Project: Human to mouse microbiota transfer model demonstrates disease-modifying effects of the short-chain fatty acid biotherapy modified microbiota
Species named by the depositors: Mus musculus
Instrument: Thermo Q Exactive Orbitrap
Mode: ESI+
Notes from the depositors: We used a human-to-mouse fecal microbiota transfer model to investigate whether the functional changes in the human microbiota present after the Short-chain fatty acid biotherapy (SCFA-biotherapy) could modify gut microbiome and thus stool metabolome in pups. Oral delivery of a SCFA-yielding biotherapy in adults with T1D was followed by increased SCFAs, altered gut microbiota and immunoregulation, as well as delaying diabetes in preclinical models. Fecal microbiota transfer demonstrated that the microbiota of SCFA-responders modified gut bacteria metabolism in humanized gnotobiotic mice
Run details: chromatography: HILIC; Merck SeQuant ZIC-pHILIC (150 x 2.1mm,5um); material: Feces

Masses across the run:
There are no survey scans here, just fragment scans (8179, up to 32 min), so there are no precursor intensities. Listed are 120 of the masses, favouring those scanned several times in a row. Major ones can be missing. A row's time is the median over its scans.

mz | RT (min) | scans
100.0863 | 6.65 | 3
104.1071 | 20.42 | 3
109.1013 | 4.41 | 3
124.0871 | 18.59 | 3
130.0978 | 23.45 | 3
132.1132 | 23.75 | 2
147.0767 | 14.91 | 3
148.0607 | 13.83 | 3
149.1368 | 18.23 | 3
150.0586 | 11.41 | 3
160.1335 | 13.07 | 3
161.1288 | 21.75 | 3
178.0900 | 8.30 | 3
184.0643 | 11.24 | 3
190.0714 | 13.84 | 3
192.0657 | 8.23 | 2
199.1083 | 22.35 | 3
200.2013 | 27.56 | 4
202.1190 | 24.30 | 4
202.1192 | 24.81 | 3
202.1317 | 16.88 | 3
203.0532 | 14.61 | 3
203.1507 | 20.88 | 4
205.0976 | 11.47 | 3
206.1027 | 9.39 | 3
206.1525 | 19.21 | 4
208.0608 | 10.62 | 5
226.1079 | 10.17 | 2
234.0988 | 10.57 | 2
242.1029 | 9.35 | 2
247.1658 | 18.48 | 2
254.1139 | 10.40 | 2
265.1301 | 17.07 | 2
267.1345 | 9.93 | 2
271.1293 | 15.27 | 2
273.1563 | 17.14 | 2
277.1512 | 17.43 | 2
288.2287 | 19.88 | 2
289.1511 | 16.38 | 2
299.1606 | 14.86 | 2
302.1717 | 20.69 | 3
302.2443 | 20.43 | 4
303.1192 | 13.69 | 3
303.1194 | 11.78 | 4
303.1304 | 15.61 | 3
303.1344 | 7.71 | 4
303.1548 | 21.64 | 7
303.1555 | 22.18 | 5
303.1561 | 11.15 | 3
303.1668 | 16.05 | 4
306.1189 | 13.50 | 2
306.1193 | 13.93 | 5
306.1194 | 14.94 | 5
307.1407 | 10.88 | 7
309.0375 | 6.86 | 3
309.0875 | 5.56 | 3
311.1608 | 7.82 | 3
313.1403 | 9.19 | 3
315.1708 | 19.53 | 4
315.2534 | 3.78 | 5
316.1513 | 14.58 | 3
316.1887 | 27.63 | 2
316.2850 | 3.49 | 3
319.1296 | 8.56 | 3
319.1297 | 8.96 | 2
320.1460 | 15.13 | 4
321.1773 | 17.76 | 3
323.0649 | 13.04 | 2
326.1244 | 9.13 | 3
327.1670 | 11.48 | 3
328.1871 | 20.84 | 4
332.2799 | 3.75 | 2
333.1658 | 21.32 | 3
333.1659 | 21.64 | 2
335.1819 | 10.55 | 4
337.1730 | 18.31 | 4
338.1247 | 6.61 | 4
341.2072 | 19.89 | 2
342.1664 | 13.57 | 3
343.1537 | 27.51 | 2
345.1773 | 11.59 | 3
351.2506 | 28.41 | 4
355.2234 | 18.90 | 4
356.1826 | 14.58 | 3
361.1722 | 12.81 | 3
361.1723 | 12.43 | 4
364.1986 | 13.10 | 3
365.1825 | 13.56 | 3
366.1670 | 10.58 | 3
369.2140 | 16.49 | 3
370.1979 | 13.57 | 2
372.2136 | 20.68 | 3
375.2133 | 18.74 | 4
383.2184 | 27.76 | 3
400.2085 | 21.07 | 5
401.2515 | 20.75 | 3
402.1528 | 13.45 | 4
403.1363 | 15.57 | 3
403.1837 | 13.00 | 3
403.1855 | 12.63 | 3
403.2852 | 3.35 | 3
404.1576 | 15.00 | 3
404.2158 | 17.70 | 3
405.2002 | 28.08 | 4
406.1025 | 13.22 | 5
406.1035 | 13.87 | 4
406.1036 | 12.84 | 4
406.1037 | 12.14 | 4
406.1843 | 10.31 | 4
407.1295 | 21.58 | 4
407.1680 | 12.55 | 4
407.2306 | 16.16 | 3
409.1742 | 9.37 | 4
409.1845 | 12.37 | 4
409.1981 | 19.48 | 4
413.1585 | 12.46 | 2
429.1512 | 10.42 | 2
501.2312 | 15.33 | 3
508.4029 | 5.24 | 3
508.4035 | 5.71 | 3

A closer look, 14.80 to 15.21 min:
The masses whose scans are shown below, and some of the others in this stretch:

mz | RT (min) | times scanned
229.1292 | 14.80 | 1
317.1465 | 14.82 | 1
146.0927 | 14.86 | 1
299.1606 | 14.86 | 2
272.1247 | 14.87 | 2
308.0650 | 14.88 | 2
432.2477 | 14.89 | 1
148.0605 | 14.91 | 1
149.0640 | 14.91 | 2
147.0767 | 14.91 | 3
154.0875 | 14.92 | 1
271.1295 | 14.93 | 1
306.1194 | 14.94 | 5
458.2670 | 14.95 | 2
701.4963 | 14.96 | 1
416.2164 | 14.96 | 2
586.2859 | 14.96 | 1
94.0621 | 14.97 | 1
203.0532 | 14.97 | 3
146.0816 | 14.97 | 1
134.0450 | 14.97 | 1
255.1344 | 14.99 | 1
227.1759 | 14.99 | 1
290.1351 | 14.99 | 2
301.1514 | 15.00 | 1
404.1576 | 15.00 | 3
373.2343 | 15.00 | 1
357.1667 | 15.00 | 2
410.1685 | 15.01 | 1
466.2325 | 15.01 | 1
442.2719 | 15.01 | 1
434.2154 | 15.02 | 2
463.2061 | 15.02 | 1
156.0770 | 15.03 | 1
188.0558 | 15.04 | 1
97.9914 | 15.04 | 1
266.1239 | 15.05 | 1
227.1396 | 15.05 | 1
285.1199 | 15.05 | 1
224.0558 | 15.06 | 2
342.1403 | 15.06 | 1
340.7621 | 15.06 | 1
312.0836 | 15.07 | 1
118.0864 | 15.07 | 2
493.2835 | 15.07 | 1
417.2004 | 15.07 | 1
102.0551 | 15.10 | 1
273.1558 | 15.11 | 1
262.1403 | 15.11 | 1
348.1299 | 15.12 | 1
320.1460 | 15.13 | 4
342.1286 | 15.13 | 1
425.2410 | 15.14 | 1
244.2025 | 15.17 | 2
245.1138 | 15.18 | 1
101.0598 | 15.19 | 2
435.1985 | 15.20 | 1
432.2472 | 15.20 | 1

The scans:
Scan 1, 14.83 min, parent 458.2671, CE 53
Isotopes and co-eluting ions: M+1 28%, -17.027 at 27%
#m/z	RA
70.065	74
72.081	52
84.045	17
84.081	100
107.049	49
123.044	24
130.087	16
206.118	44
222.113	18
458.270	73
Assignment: Candidate ion formulas, none certain: C23H41NO6P+, score 0.74; C25H36N3O5+, score 0.22. Top candidate: [M+H]+ of C23H40NO6P. If C23H41NO6P+: assigned ions: 222.113 C12H16NO3+, 206.118 C12H16NO2+, 130.087 C6H12NO2+, 123.044 C7H7O2+, 107.049 C7H7O+, 84.081 C5H10N+, 84.045 C4H6NO+, 72.081 C4H10N+, 70.065 C4H8N+. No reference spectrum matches.

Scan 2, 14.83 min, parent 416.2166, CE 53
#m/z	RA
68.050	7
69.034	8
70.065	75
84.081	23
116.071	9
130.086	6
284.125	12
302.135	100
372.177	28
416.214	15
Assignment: Best ion formula, uncertain: C20H31N3NaO5+. The call may need more than this one scan. The spectrum may be mixed.

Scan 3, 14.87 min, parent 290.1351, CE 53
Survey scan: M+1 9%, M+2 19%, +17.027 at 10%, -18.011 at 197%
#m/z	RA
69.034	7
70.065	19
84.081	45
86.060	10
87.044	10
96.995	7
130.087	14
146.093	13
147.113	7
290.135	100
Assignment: Composition C11H20N3O6+; not identified further.
Fragment ions:
  290.135 C11H20N3O6+ precursor
  147.113 C6H15N2O2+
  146.093 C5H12N3O2+
  130.087 C6H12NO2+
  87.044 C4H7O2+
  86.060 C4H8NO+
  84.081 C5H10N+
  70.065 C4H8N+
  69.034 C4H5O+

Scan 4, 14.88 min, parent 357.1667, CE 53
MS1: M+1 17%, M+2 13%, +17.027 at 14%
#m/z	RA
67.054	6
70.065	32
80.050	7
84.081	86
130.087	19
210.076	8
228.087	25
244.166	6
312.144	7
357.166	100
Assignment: Low-mass fragments fit 130.087 C6H12NO2+, 84.081 C5H10N+, 80.050 C5H6N+, 70.065 C4H8N+, 67.054 C5H7+. Candidate ion formulas, none certain: C16H25N2O7+, score 0.50. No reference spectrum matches.

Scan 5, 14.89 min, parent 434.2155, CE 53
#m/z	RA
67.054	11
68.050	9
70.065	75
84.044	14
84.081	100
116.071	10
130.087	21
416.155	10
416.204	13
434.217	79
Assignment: Low-mass fragments fit 130.087 C6H12NO2+, 116.071 C5H10NO2+, 84.081 C5H10N+, 84.044 C4H6NO+, 70.065 C4H8N+, 68.050 C4H6N+, 67.054 C5H7+. Candidate ion formulas, none certain: C27H32NO2S+, score 0.47; C21H33NNaO7+, score 0.42. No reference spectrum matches. The spectrum may be mixed.

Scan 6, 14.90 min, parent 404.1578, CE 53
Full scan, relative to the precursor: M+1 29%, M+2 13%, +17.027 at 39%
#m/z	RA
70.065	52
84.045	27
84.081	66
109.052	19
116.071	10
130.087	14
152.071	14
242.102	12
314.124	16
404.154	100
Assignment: Low-mass fragments fit 152.071 C8H10NO2+, 130.087 C6H12NO2+, 116.071 C5H10NO2+, 84.081 C5H10N+, 84.045 C4H6NO+, 70.065 C4H8N+. No formula scored well. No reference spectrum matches.

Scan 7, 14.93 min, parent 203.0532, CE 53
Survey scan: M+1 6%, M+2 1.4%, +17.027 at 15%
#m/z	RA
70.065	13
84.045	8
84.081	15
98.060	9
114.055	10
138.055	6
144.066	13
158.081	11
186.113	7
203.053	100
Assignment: Low-mass fragments fit 138.055 C7H8NO2+, 98.060 C5H8NO+, 84.045 C4H6NO+. No formula scored well. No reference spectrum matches.

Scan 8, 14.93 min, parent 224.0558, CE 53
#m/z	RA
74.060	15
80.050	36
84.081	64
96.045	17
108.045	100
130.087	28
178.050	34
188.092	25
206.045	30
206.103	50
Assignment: Ion C10H10NO5+, likely [M+H]+ of C10H9NO5; structure open. The spectrum may be mixed.
Fragment ions:
  206.045 C10H8NO4+ (loss of H2O)
  178.050 C9H8NO3+ (loss of CH2O2)
  108.045 C6H6NO+
  96.045 C5H6NO+
  80.050 C5H6N+

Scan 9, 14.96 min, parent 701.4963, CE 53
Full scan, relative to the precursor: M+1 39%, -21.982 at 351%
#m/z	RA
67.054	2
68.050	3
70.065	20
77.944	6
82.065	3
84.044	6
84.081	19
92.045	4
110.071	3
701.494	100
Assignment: Low-mass fragments fit 110.071 C5H8N3+, 84.081 C5H10N+, 84.044 C4H6NO+, 82.065 C5H8N+, 70.065 C4H8N+, 68.050 C4H6N+, 67.054 C5H7+. No formula scored well. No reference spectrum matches.

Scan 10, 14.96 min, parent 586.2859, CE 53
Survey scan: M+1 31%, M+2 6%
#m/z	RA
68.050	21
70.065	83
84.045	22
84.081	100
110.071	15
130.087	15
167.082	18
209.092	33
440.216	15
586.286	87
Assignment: Low-mass fragments fit 130.087 C6H12NO2+, 110.071 C5H8N3+, 84.081 C5H10N+, 84.045 C4H6NO+, 70.065 C4H8N+, 68.050 C4H6N+. No formula scored well. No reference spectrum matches.

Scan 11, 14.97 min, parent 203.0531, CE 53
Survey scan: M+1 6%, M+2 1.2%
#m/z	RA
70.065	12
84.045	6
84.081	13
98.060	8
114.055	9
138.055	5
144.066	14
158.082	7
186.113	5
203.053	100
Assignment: Low-mass fragments fit 138.055 C7H8NO2+, 98.060 C5H8NO+, 84.045 C4H6NO+. No formula scored well. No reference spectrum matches.

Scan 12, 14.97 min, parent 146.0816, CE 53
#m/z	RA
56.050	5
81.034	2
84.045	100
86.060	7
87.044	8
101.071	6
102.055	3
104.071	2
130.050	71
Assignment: Ion C6H12NO3+, likely [M+H]+ of C6H11NO3; structure open. Class: Carboxylic acids and derivatives. The spectrum may be mixed.
Fragment ions:
  130.050 C5H8NO3+ (loss of CH4)
  87.044 C4H7O2+ (loss of C2H5NO)
  86.060 C4H8NO+ (loss of C2H4O2)
  84.045 C4H6NO+ (loss of C2H6O2)
  56.050 C3H6N+ (loss of C3H6O3)

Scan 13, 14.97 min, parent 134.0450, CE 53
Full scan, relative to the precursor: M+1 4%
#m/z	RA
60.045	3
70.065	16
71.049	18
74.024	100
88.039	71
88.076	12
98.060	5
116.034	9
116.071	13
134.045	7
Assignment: C4H7NO4, [M+H]+: Aspartic acid or an isomer (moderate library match). O=C(O)C(N)CC(=O)O.
Fragment ions:
  134.045 C4H8NO4+ precursor
  116.034 C4H6NO3+ (loss of H2O)
  88.039 C3H6NO2+ (loss of CH2O2)
  74.024 C2H4NO2+ (loss of C2H4O2)

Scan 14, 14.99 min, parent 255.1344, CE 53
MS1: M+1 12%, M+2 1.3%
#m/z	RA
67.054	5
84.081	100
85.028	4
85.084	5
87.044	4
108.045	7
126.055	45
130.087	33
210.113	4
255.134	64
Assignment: Ion C12H19N2O4+, likely [M+H]+ of C12H18N2O4; structure open. Class: Carboxylic acids and derivatives.
Chance of each structure:
  0.12 NC(CCCC[n+]1cc(O)cc(CO)c1)C(=O)O as [M]+
  0.10 Pyridosine, Cc1cc(=O)c(O)cn1CCCCC(N)C(=O)O as [M+H]+
  0.04 Cc1c(O)c(=O)ccn1CCCCC(N)C(=O)O as [M+H]+
  0.74 not listed
Fragment ions:
  255.134 C12H19N2O4+ precursor
  210.113 C11H16NO3+ (loss of CH3NO)
  130.087 C6H12NO2+
  126.055 C6H8NO2+
  108.045 C6H6NO+
  85.028 C4H5O2+
  84.081 C5H10N+
  67.054 C5H7+

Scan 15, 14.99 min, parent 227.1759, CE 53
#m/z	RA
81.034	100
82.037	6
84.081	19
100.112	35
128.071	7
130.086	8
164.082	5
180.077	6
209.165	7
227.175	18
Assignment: Composition C12H23N2O2+; not identified further.
Fragment ions:
  227.175 C12H23N2O2+ precursor
  209.165 C12H21N2O+ (loss of H2O)
  130.086 C6H12NO2+ (loss of C6H11N)
  128.071 C6H10NO2+ (loss of C6H13N)
  100.112 C6H14N+
  84.081 C5H10N+
  81.034 C5H5O+

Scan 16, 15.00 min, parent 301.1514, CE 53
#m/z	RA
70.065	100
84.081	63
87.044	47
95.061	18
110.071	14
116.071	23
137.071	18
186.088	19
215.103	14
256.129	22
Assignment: Candidate ion formulas, none certain: C12H21N4O5+, score 0.94. Top candidate: [M+H]+ of C12H20N4O5. If C12H21N4O5+: assigned product ions: 256.129 C11H18N3O4+, 215.103 C9H15N2O4+, 186.088 C7H12N3O3+, 137.071 C7H9N2O+, 116.071 C5H10NO2+, 110.071 C5H8N3+, 95.061 C5H7N2+, 87.044 C4H7O2+, 84.081 C5H10N+, 70.065 C4H8N+. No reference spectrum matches. The spectrum may be mixed.

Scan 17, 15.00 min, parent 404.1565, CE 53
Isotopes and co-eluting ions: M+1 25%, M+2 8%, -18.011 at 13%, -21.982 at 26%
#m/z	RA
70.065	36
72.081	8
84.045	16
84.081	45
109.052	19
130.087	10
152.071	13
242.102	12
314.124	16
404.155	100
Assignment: Precursor loses C6H10O5 to 242.102. Candidate ion formulas, none certain: C17H26NO10+, score 0.71. If C17H26NO10+: fragments: 314.124 C14H20NO7+, 242.102 C11H16NO5+, 152.071 C8H10NO2+. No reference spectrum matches.

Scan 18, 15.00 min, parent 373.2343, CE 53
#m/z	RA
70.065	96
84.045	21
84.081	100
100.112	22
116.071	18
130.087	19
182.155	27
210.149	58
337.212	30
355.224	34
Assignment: Ion C18H33N2O6+, likely [M+H]+ of C18H32N2O6; structure open. The spectrum may be mixed.
Chance of each structure for C18H32N2O6 [M+H]+:
  0.26 O=C(O)CCCCC(=O)NCCCCCCNC(=O)CCCCC(=O)O
  0.74 not listed
Fragment ions:
  355.224 C18H31N2O5+ (loss of H2O)
  337.212 C18H29N2O4+ (loss of 2 H2O)
  210.149 C12H20NO2+
  182.155 C11H20NO+
  130.087 C6H12NO2+
  116.071 C5H10NO2+
  100.112 C6H14N+
  84.081 C5H10N+
  84.045 C4H6NO+
  70.065 C4H8N+

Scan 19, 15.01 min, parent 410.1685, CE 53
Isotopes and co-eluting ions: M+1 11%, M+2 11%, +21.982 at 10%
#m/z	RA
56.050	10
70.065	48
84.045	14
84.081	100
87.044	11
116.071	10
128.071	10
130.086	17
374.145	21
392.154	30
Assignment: Low-mass fragments fit 130.086 C6H12NO2+, 128.071 C6H10NO2+, 116.071 C5H10NO2+, 87.044 C4H7O2+, 84.081 C5H10N+, 84.045 C4H6NO+, 70.065 C4H8N+, 56.050 C3H6N+. No formula scored well. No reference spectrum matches.

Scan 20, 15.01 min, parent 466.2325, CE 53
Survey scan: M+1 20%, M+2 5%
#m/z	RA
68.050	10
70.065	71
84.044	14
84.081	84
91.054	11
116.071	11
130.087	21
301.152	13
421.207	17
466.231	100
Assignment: Low-mass fragments fit 130.087 C6H12NO2+, 116.071 C5H10NO2+, 91.054 C7H7+, 84.081 C5H10N+, 84.044 C4H6NO+, 70.065 C4H8N+, 68.050 C4H6N+. No formula scored well. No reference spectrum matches.

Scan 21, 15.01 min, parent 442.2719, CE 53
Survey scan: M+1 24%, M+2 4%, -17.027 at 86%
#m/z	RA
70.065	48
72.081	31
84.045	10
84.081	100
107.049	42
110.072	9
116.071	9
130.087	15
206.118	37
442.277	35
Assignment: Low-mass fragments fit 130.087 C6H12NO2+, 116.071 C5H10NO2+, 110.072 C5H8N3+, 107.049 C7H7O+, 84.081 C5H10N+, 84.045 C4H6NO+, 72.081 C4H10N+, 70.065 C4H8N+. Candidate ion formulas, none certain: C25H36N3O4+, score 0.31. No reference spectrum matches.

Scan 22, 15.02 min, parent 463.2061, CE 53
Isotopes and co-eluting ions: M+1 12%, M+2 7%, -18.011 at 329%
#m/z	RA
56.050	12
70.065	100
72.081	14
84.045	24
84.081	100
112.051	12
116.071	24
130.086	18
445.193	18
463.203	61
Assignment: Low-mass fragments fit 130.086 C6H12NO2+, 116.071 C5H10NO2+, 112.051 C4H6N3O+, 84.081 C5H10N+, 84.045 C4H6NO+, 72.081 C4H10N+, 70.065 C4H8N+, 56.050 C3H6N+. Candidate ion formulas, none certain: C19H27N8O6+, score 0.36. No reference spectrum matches.

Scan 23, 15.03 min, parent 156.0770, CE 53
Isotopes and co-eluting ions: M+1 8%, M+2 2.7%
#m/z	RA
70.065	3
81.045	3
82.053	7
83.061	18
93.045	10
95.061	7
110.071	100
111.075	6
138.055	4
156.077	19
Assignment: C6H9N3O2, seen as [M+H]+. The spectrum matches histidine, NC(Cc1cnc[nH]1)C(=O)O (MSI level 2).
Fragment ions:
  156.077 C6H10N3O2+ precursor
  110.071 C5H8N3+ histidine immonium
  95.061 C5H7N2+ (loss of CH3NO2)
  93.045 C5H5N2+ (loss of CH5NO2)
  83.061 C4H7N2+ (*Cc1cnc[nH]1)
  81.045 C4H5N2+ (*Cc1cnc[nH]1)

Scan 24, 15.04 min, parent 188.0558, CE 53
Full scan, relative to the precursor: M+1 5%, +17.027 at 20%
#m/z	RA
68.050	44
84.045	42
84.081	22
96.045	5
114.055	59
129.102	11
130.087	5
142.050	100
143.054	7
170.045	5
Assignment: Ion C7H10NO5+, likely [M+H]+ of C7H9NO5; structure open.
Chance of each structure for C7H9NO5 [M+H]+:
  0.51 1-(carboxymethyl)-5-oxopyrrolidine-2-carboxylic acid, O=C(O)CN1C(=O)CCC1C(=O)O
  0.04 O=C(O)C(=O)C1CNC(C(=O)O)C1 (in silico)
  0.45 not listed
Fragment ions:
  170.045 C7H8NO4+ (loss of H2O)
  142.050 C6H8NO3+ (loss of CH2O2)
  114.055 C5H8NO2+ (loss of C2H2O3)
  96.045 C5H6NO+ (loss of C2H4O4)
  84.045 C4H6NO+
  68.050 C4H6N+

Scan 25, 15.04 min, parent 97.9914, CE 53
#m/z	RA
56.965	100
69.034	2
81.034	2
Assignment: Likely inorganic or metal-containing ion.

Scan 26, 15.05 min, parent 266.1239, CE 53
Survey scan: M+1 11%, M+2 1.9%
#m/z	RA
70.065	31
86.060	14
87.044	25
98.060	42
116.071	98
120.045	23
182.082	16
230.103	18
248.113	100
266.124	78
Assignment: [M+H]+ of C10H19NO7; a weak lead is 1-[(3-carboxypropyl)amino]-1-deoxy-fructofuranose, O=C(O)CCCNCC1(O)OC(CO)C(O)C1O or something close to it.
Chance of each structure for C10H19NO7 [M+H]+:
  0.29 1-[(3-carboxypropyl)amino]-1-deoxy-fructofuranose, O=C(O)CCCNCC1(O)OC(CO)C(O)C1O
  0.03 O=C(O)CCCNCC1(O)OCC(O)C(O)C1O
  0.68 not listed
Fragment ions:
  266.124 C10H20NO7+ precursor
  248.113 C10H18NO6+ (loss of H2O)
  230.103 C10H16NO5+ (loss of 2 H2O)
  182.082 C9H12NO3+
  120.045 C7H6NO+
  116.071 C5H10NO2+
  98.060 C5H8NO+
  87.044 C4H7O2+
  86.060 C4H8NO+
  70.065 C4H8N+

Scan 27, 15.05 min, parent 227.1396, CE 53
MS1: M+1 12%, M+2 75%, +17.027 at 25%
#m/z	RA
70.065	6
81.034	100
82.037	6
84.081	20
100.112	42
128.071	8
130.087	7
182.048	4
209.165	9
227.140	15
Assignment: Composition C11H19N2O3+; not identified further.
Chance of each structure for C11H18N2O3 [M+H]+:
  0.19 6-amino-2-(furan-2-ylmethylamino)hexanoic acid, NCCCCC(NCc1ccco1)C(=O)O
  0.12 2-amino-6-(furan-2-ylmethylamino)hexanoic acid, NC(CCCCNCc1ccco1)C(=O)O
  0.69 not listed
Fragment ions:
  227.140 C11H19N2O3+ precursor
  130.087 C6H12NO2+ (loss of C5H7NO)
  128.071 C6H10NO2+ (loss of C5H9NO)
  100.112 C6H14N+
  84.081 C5H10N+
  81.034 C5H5O+
  70.065 C4H8N+

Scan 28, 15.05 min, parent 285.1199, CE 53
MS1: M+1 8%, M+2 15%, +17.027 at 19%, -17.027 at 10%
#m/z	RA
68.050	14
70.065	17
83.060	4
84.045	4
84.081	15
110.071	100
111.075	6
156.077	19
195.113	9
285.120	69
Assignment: Ion C11H17N4O5+, likely [M+H]+ of C11H16N4O5; structure open.
Chance of each structure for C11H16N4O5 [M+H]+:
  0.12 Histidylglutamic acid, NC(Cc1c[nH]cn1)C(=O)NC(CCC(=O)O)C(=O)O
  0.12 gamma-Glu-His, NC(CCC(=O)NC(Cc1cnc[nH]1)C(=O)O)C(=O)O
  0.76 not listed
Fragment ions:
  285.120 C11H17N4O5+ precursor
  195.113 C10H15N2O2+ (loss of CH2N2O3)
  156.077 C6H10N3O2+
  110.071 C5H8N3+
  84.081 C5H10N+
  70.065 C4H8N+
  68.050 C4H6N+

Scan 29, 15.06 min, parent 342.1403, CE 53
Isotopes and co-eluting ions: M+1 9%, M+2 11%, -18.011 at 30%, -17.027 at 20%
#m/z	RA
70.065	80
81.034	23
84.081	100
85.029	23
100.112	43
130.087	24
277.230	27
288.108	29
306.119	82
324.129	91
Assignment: Ion C12H24NO10+, likely [M+H]+ of C12H23NO10; structure open.
Fragment ions:
  324.129 C12H22NO9+ (loss of H2O)
  306.119 C12H20NO8+ (loss of 2 H2O)
  288.108 C12H18NO7+ (loss of 3 H2O)
  130.087 C6H12NO2+
  100.112 C6H14N+
  85.029 C4H5O2+
  84.081 C5H10N+
  81.034 C5H5O+
  70.065 C4H8N+

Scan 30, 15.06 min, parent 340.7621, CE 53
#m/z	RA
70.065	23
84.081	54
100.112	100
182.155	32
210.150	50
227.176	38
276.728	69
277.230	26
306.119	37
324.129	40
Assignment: Low-mass fragments fit 100.112 C6H14N+, 84.081 C5H10N+, 70.065 C4H8N+. No formula scored well. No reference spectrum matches. The spectrum may be mixed.

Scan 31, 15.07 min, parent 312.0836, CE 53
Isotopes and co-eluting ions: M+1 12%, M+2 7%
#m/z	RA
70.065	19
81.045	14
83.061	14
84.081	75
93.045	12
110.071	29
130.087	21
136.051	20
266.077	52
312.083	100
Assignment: Best ion formula, uncertain: C12H14N3O7+.
Fragment ions:
  312.083 C12H14N3O7+ precursor
  266.077 C11H12N3O5+ (loss of CH2O2)
  136.051 C6H6N3O+
  110.071 C5H8N3+
  93.045 C5H5N2+
  84.081 C5H10N+
  83.061 C4H7N2+
  81.045 C4H5N2+
  70.065 C4H8N+

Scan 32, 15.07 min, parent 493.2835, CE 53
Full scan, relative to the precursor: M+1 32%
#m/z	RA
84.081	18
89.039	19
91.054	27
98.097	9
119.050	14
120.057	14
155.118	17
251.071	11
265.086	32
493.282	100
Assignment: Ion C28H37N4O4+, likely [M+H]+ of C28H36N4O4; structure open.
Chance of each structure for C28H36N4O4 [M+H]+:
  0.10 O=C1C2c3cc(ccc3OC2c2ccc(O)cc2)C2CC(O)=NCCCN1CCCCNCCCN2
  0.04 O=C1CC2NCCCNCCCCN(CCCN1)C(=O)C=Cc1ccc(O)c(c1)Oc1ccc2cc1
  0.86 not listed
Fragment ions:
  493.282 C28H37N4O4+ precursor
  265.086 C17H13O3+
  251.071 C16H11O3+
  155.118 C8H15N2O+
  120.057 C8H8O+•
  119.050 C8H7O+
  98.097 C6H12N+
  91.054 C7H7+
  89.039 C7H5+
  84.081 C5H10N+

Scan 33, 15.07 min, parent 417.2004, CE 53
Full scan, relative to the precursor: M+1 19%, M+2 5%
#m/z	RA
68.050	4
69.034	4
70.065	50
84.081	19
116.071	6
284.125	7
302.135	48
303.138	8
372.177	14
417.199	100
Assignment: Low-mass fragments fit 116.071 C5H10NO2+, 84.081 C5H10N+, 70.065 C4H8N+, 69.034 C4H5O+, 68.050 C4H6N+. No formula scored well. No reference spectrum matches.

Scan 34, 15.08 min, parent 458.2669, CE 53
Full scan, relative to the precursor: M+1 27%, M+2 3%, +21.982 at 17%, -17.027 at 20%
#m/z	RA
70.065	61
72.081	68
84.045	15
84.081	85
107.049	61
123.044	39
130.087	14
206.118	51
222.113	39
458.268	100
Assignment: Candidate ion formulas, none certain: C23H41NO6P+, score 0.67; C25H36N3O5+, score 0.28. Top candidate: [M+H]+ of C23H40NO6P. If C23H41NO6P+: fragments: 222.113 C12H16NO3+, 206.118 C12H16NO2+, 130.087 C6H12NO2+, 123.044 C7H7O2+, 107.049 C7H7O+, 84.081 C5H10N+, 84.045 C4H6NO+, 72.081 C4H10N+, 70.065 C4H8N+. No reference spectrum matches.

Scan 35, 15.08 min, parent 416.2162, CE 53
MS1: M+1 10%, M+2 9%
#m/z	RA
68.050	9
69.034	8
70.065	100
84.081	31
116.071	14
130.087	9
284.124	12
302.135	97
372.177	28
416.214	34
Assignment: Best ion formula, uncertain: C20H31N3NaO5+. The call may need more than this one scan.
Fragment ions:
  416.214 C20H31N3NaO5+ precursor
  284.124 C12H18N3O5+
  130.087 C6H12NO2+
  116.071 C5H10NO2+
  84.081 C5H10N+
  70.065 C4H8N+
  69.034 C4H5O+
  68.050 C4H6N+

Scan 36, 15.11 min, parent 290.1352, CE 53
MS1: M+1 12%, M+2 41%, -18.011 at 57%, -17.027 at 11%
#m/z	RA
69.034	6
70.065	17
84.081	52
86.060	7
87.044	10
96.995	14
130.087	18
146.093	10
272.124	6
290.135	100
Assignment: Composition C11H20N3O6+; not identified further.
Fragment ions:
  290.135 C11H20N3O6+ precursor
  272.124 C11H18N3O5+ (loss of H2O)
  146.093 C5H12N3O2+
  130.087 C6H12NO2+
  87.044 C4H7O2+
  86.060 C4H8NO+
  84.081 C5H10N+
  70.065 C4H8N+
  69.034 C4H5O+

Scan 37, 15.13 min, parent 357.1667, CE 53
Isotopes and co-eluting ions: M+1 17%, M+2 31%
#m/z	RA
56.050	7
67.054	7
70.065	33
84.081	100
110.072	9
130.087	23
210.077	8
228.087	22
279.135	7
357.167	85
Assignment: Candidate ion formulas, none certain: C16H25N2O7+, score 0.90. Top candidate: [M+H]+ of C16H24N2O7. If C16H25N2O7+: assigned ions: 279.135 C14H19N2O4+, 228.087 C10H14NO5+, 210.077 C10H12NO4+, 130.087 C6H12NO2+, 84.081 C5H10N+, 70.065 C4H8N+, 67.054 C5H7+, 56.050 C3H6N+. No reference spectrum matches.

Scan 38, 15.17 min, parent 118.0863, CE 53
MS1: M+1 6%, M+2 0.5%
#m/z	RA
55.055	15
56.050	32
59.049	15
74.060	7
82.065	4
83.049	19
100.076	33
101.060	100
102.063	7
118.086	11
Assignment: C5H11NO2, [M+H]+: 5-aminopentanoate or an isomer (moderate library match). NCCCCC(=O)O Alternative with the same formula: 3-Amino-2,2-dimethylpropanoic acid (CC(C)(CN)C(=O)O).
Fragment ions:
  118.086 C5H12NO2+ precursor
  101.060 C5H9O2+ (loss of NH3)
  100.076 C5H10NO+ (loss of H2O)
  83.049 C5H7O+ (loss of H2O + NH3)
  82.065 C5H8N+ (loss of 2 H2O)
  59.049 C3H7O+ (loss of C2H5NO)
  56.050 C3H6N+ (loss of C2H6O2)
  55.055 C4H7+ (loss of CH5NO2)

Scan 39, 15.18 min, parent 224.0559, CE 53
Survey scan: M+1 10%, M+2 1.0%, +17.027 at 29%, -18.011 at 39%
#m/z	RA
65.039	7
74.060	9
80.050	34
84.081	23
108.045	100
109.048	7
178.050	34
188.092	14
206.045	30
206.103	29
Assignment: Ion C10H10NO5+, likely [M+H]+ of C10H9NO5; structure open.
Fragment ions:
  206.045 C10H8NO4+ (loss of H2O)
  178.050 C9H8NO3+ (loss of CH2O2)
  108.045 C6H6NO+
  80.050 C5H6N+
  65.039 C5H5+

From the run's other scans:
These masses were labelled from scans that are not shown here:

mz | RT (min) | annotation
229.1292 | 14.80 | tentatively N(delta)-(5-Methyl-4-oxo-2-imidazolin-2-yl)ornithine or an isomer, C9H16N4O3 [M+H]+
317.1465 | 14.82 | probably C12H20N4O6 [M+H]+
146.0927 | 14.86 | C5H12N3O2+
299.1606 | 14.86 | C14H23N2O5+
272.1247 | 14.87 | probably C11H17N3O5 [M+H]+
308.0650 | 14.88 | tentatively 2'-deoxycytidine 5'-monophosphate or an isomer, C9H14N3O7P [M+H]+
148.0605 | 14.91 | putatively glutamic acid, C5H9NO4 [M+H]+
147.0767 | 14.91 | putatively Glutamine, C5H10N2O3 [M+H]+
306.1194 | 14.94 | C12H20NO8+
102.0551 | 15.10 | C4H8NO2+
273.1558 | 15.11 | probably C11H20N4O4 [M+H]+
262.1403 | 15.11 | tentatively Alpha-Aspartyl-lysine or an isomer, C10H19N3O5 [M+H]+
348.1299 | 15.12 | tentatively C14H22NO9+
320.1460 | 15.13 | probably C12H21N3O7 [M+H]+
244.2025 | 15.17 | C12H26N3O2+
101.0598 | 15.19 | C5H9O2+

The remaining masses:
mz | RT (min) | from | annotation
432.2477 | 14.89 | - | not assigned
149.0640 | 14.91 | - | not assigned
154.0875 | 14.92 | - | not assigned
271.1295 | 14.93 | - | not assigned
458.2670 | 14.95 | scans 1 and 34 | not assigned
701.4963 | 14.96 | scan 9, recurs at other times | not assigned (perhaps background, or a peak's tail)
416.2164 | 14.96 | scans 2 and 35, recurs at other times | tentatively C20H31N3NaO5+ (the spectrum may be mixed) (perhaps background, or a peak's tail)
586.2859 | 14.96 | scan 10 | not assigned
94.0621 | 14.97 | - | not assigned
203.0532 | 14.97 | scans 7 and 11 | not assigned
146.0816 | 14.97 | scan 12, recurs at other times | probably C6H11NO3 [M+H]+ (the spectrum may be mixed) (perhaps background, or a peak's tail)
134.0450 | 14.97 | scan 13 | tentatively Aspartic acid or an isomer, C4H7NO4 [M+H]+
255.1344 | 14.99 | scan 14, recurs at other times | probably C12H18N2O4 [M+H]+ (perhaps background, or a peak's tail)
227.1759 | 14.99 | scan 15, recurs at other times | C12H23N2O2+ (perhaps background, or a peak's tail)
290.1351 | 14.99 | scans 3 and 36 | C11H20N3O6+
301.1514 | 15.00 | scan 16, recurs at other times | not assigned (perhaps background, or a peak's tail)
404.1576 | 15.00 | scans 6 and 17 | not assigned
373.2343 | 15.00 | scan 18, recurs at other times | probably C18H32N2O6 [M+H]+ (the spectrum may be mixed) (perhaps background, or a peak's tail)
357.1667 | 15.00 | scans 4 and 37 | not assigned
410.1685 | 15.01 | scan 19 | not assigned
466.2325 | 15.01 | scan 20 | not assigned
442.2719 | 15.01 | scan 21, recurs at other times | not assigned (perhaps background, or a peak's tail)
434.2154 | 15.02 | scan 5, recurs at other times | not assigned (perhaps background, or a peak's tail)
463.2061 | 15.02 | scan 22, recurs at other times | not assigned (perhaps background, or a peak's tail)
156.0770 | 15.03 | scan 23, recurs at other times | putatively histidine, C6H9N3O2 [M+H]+ (perhaps background, or a peak's tail)
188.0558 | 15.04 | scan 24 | probably C7H9NO5 [M+H]+
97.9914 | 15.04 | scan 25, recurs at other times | probably an inorganic or metal-containing ion (perhaps background, or a peak's tail)
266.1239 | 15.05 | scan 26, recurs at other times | tentatively 1-[(3-carboxypropyl)amino]-1-deoxy-fructofuranose or an isomer, C10H19NO7 [M+H]+ (perhaps background, or a peak's tail)
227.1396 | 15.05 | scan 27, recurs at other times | C11H19N2O3+ (perhaps background, or a peak's tail)
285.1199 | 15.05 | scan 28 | probably C11H16N4O5 [M+H]+
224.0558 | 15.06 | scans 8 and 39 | probably C10H9NO5 [M+H]+ (the spectrum may be mixed)
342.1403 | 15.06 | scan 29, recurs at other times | probably C12H23NO10 [M+H]+ (perhaps background, or a peak's tail)
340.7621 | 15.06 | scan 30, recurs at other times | not assigned (perhaps background, or a peak's tail)
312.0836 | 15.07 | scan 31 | tentatively C12H14N3O7+
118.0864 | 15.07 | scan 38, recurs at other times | tentatively 5-aminopentanoate or an isomer, C5H11NO2 [M+H]+ (perhaps background, or a peak's tail)
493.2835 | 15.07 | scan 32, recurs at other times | probably C28H36N4O4 [M+H]+ (perhaps background, or a peak's tail)
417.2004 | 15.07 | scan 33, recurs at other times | not assigned (perhaps background, or a peak's tail)
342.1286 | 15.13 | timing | probably [M+Na]+ of the molecule that gives 320.1460 (C12H21N3O7)
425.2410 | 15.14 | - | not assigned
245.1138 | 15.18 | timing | probably [M+H-NH3]+ of the molecule that gives 262.1403 (tentatively Alpha-Aspartyl-lysine or an isomer)
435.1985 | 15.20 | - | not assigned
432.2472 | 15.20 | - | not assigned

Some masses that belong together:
- At 15.11 min, 2 masses probably come from one molecule, tentatively Alpha-Aspartyl-lysine or an isomer (C10H19N3O5): 262.1403 [M+H]+ and 245.1138 [M+H-NH3]+.
- At 15.13 min, 2 masses probably come from one molecule, C12H21N3O7: 320.1460 [M+H]+ and 342.1286 [M+Na]+.